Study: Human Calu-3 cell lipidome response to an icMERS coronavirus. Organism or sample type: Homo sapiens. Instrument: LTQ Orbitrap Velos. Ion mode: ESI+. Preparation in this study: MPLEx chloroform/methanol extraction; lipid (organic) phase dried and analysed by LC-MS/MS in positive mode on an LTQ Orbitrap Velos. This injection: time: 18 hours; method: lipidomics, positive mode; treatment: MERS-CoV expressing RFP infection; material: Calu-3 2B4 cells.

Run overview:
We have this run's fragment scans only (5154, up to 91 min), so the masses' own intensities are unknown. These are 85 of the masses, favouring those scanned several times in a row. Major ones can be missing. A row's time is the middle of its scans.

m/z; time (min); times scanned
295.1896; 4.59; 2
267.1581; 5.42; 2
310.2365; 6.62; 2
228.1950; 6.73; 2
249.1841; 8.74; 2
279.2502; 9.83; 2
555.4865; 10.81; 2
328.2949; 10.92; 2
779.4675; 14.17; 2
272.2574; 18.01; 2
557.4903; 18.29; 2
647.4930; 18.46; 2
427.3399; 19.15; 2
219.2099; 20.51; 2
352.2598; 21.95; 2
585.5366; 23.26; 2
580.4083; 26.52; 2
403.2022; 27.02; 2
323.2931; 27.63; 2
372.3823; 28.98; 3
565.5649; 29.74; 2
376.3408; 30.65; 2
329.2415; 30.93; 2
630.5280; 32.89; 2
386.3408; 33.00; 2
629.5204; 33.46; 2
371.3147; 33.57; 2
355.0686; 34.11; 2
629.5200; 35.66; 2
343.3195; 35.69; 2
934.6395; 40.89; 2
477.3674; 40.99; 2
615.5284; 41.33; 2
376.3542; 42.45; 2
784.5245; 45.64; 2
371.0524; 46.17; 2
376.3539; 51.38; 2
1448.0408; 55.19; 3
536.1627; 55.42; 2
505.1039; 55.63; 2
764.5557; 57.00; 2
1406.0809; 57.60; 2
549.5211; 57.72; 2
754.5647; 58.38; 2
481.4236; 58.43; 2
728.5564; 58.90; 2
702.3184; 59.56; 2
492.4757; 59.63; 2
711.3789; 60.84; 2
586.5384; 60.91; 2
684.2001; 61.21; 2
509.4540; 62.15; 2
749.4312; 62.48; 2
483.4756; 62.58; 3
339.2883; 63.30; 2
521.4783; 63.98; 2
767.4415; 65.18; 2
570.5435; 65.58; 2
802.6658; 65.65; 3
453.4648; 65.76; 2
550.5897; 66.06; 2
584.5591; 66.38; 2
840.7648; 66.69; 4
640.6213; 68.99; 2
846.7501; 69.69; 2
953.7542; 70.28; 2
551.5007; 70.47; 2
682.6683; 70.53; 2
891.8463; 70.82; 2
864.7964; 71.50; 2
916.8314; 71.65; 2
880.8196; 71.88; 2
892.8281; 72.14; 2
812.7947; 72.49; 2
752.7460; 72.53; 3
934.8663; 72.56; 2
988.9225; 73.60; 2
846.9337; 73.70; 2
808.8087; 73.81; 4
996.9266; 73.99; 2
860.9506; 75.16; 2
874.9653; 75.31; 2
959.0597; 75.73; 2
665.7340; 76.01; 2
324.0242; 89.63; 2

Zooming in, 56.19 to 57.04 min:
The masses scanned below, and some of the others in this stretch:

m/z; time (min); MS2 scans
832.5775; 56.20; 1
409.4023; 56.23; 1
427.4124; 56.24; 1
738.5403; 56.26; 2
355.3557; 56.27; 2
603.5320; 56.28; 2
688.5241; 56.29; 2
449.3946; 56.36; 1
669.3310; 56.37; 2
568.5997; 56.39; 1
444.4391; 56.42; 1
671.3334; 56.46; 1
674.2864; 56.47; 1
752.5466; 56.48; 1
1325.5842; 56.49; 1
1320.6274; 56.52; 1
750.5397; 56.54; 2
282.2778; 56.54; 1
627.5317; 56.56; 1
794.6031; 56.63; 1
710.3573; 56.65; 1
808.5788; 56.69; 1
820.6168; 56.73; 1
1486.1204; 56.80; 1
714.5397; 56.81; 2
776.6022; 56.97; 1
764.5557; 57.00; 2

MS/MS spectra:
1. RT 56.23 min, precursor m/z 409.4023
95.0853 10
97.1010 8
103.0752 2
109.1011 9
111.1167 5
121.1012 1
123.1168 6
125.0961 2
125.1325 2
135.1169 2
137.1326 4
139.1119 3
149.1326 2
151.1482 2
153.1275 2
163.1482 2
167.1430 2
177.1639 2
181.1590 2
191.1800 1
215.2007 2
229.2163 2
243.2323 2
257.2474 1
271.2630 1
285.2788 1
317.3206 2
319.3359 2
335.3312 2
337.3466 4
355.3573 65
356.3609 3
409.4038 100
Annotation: Best ion formula, uncertain: C27H53O2+. This ion alone may not settle the call.
Peak formulas, by exact mass: 409.4038 C27H53O2+ precursor | 355.3573 C23H47O2+ loss of C4H6 | 337.3466 C23H45O+ loss of C4H8O | 139.1119 C9H15O+ | 137.1326 C10H17+ | 123.1168 C9H15+ | 111.1167 C8H15+ | 109.1011 C8H13+ | 97.1010 C7H13+ | 95.0853 C7H11+

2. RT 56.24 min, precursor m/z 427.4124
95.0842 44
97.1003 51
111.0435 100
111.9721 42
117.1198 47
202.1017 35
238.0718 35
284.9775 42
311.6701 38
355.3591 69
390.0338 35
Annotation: Best ion formula, uncertain: C27H55O3+.

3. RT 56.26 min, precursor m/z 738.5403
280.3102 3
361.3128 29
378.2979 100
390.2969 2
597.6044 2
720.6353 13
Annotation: Composition C42H77NO7P+; not identified further. A better scan would help confirm this.

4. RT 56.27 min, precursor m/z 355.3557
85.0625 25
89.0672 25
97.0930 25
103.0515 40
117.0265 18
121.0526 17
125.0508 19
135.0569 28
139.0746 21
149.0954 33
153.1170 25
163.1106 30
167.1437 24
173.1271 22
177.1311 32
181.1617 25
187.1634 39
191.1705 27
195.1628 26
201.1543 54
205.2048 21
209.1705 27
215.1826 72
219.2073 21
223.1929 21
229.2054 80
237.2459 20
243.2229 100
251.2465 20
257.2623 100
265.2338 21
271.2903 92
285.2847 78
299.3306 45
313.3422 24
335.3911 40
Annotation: Composition C23H47O2+; not identified further. A better scan would help confirm this. Some main peaks are unassigned, so the spectrum may be mixed.

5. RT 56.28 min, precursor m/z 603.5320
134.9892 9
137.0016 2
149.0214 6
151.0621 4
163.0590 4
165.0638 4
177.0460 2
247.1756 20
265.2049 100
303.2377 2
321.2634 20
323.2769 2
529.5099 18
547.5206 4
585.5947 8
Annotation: Composition C39H71O4+; not identified further. A better scan would help confirm this. Some main peaks are unassigned, so the spectrum may be mixed.

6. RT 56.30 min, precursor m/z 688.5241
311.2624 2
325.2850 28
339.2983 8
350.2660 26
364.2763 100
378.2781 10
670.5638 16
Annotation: Likely formula C38H74NO7P ([M+H]+, ion C38H75NO7P+). Likely class: Glycerophospholipids. A better scan would help confirm this.

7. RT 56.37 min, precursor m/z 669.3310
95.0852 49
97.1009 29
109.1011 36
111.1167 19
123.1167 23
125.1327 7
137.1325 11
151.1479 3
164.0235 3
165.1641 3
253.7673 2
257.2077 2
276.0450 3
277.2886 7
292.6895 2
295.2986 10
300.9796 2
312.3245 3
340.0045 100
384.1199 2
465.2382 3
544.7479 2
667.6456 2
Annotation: Low-mass fragments fit 137.1325 C10H17+, 125.1327 C9H17+, 123.1167 C9H15+, 111.1167 C8H15+, 109.1011 C8H13+, 97.1009 C7H13+, 95.0852 C7H11+.

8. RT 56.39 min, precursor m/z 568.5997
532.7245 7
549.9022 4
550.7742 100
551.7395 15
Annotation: Best ion formula, uncertain: C37H78NO2+. A better scan would help confirm this.

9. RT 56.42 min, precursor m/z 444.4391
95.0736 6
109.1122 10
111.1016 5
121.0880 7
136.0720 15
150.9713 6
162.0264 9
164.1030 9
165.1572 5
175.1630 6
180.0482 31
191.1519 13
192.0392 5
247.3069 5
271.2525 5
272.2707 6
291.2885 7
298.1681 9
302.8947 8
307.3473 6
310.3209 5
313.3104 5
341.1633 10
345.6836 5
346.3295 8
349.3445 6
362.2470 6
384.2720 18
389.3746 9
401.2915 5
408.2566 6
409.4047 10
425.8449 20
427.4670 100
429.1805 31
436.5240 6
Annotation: Best ion formula, uncertain: C27H58NO3+. Some main peaks are unassigned, so the spectrum may be mixed.

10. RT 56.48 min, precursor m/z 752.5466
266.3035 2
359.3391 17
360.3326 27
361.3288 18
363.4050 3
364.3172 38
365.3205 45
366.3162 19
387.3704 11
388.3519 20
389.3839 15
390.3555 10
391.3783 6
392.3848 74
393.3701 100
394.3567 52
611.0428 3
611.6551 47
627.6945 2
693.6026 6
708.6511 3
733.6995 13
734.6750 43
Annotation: Composition C43H77NO7P+; not identified further. What was isolated is the M+2 isotope of that ion.

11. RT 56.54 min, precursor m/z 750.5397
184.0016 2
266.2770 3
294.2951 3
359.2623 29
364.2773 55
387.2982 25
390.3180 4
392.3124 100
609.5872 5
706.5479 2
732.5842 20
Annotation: Best ion formula, uncertain: C43H77NO7P+.

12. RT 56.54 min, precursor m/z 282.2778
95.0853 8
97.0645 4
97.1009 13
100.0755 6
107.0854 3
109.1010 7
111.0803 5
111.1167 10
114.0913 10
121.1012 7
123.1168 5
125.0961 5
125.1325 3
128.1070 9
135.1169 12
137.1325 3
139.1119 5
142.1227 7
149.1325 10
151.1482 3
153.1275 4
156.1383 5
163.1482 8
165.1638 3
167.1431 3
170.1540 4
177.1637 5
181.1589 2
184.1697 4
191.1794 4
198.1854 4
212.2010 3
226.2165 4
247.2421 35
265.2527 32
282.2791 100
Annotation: Tentatively the lipid FA 18:1 amide (C18H35NO, [M+H]+).
Peak formulas, by exact mass: 282.2791 C18H36NO+ precursor | 265.2527 C18H33O+ loss of NH3 | 247.2421 C18H31+ loss of H2O + NH3 | 226.2165 C14H28NO+ loss of C4H8 | 212.2010 C13H26NO+ loss of C5H10 | 198.1854 C12H24NO+ loss of C6H12 | 184.1697 C11H22NO+ loss of C7H14 | 181.1589 C12H21O+ | 170.1540 C10H20NO+ | 167.1431 C11H19O+ | 165.1638 C12H21+ | 156.1383 C9H18NO+ | 153.1275 C10H17O+ | 151.1482 C11H19+ | 149.1325 C11H17+ | 142.1227 C8H16NO+ | 139.1119 C9H15O+ | 137.1325 C10H17+ | 135.1169 C10H15+ | 128.1070 C7H14NO+ | 125.1325 C9H17+ | 125.0961 C8H13O+ | 123.1168 C9H15+ | 121.1012 C9H13+ | 114.0913 C6H12NO+ | 111.1167 C8H15+ | 111.0803 C7H11O+ | 109.1010 C8H13+ | 107.0854 C8H11+ | 100.0755 C5H10NO+ | 97.1009 C7H13+ | 97.0645 C6H9O+ | 95.0853 C7H11+

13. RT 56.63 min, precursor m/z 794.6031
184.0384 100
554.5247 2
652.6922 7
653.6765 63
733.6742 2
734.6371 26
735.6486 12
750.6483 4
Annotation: Best ion formula, uncertain: C46H85NO7P+. A better scan would help confirm this. Some main peaks are unassigned, so the spectrum may be mixed.

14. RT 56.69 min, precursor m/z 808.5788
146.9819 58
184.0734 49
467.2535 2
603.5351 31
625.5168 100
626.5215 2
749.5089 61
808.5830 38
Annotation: Best ion formula, uncertain: C44H84NNaO8P+. Likely class: Glycerophospholipids.
Peak formulas, by exact mass: 808.5830 C44H84NNaO8P+ precursor | 749.5089 C41H75NaO8P+ loss of C3H9N | 146.9819 C2H5NaO4P+

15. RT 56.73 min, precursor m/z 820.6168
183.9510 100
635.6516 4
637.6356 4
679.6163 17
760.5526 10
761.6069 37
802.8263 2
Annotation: Best ion formula, uncertain: C48H87NO7P+. A better scan would help confirm this. Some main peaks are unassigned, so the spectrum may be mixed.

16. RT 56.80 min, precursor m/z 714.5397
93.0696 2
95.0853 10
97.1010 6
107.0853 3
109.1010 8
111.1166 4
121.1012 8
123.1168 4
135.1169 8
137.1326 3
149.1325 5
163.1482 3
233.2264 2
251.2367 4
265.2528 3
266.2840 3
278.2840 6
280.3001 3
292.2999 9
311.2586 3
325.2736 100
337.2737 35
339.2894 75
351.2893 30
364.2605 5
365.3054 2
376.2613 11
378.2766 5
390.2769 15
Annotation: Likely formula C40H76NO7P ([M+H]+, ion C40H77NO7P+). Likely class: Glycerophospholipids.
Peak formulas, by exact mass: 390.2769 C20H41NO4P+ | 378.2766 C19H41NO4P+ | 376.2613 C19H39NO4P+ | 364.2605 C18H39NO4P+ | 351.2893 C22H39O3+ | 339.2894 C21H39O3+ | 337.2737 C21H37O3+ | 325.2736 C20H37O3+ | 292.2999 C20H38N+ | 278.2840 C19H36N+ | 149.1325 C11H17+ | 135.1169 C10H15+ | 123.1168 C9H15+ | 121.1012 C9H13+ | 109.1010 C8H13+ | 97.1010 C7H13+ | 95.0853 C7H11+

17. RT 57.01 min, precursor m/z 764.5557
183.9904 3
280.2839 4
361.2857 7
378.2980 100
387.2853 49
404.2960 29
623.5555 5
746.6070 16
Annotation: Composition C44H79NO7P+; not identified further. A better scan would help confirm this.

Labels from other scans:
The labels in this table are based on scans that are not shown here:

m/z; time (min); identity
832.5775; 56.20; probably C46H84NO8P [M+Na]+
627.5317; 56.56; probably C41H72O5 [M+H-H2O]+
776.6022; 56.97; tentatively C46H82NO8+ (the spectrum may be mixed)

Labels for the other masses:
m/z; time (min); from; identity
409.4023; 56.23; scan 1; tentatively C27H53O2+
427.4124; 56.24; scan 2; tentatively C27H55O3+
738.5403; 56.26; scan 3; probably C42H77NO7P+
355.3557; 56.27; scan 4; probably C23H47O2+ (the spectrum may be mixed)
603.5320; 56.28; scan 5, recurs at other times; probably C39H71O4+ (the spectrum may be mixed) (perhaps background, or a peak's tail)
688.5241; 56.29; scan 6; probably C38H74NO7P [M+H]+
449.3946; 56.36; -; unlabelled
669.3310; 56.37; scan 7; unlabelled
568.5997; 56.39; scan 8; tentatively C37H78NO2+
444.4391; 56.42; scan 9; tentatively C27H58NO3+ (the spectrum may be mixed)
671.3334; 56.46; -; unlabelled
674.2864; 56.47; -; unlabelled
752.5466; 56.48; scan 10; perhaps an isotope peak of C43H77NO7P+
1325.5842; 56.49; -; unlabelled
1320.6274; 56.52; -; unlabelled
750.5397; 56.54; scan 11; tentatively C43H77NO7P+
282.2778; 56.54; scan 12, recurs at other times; tentatively FA 18:1 amide, C18H35NO [M+H]+, usually a lab contaminant (perhaps background, or a peak's tail)
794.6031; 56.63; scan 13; tentatively C46H85NO7P+ (the spectrum may be mixed)
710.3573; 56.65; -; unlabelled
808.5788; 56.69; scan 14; tentatively C44H84NNaO8P+
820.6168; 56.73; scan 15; tentatively C48H87NO7P+ (the spectrum may be mixed)
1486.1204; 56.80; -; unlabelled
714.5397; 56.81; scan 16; probably C40H76NO7P [M+H]+
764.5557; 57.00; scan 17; probably C44H79NO7P+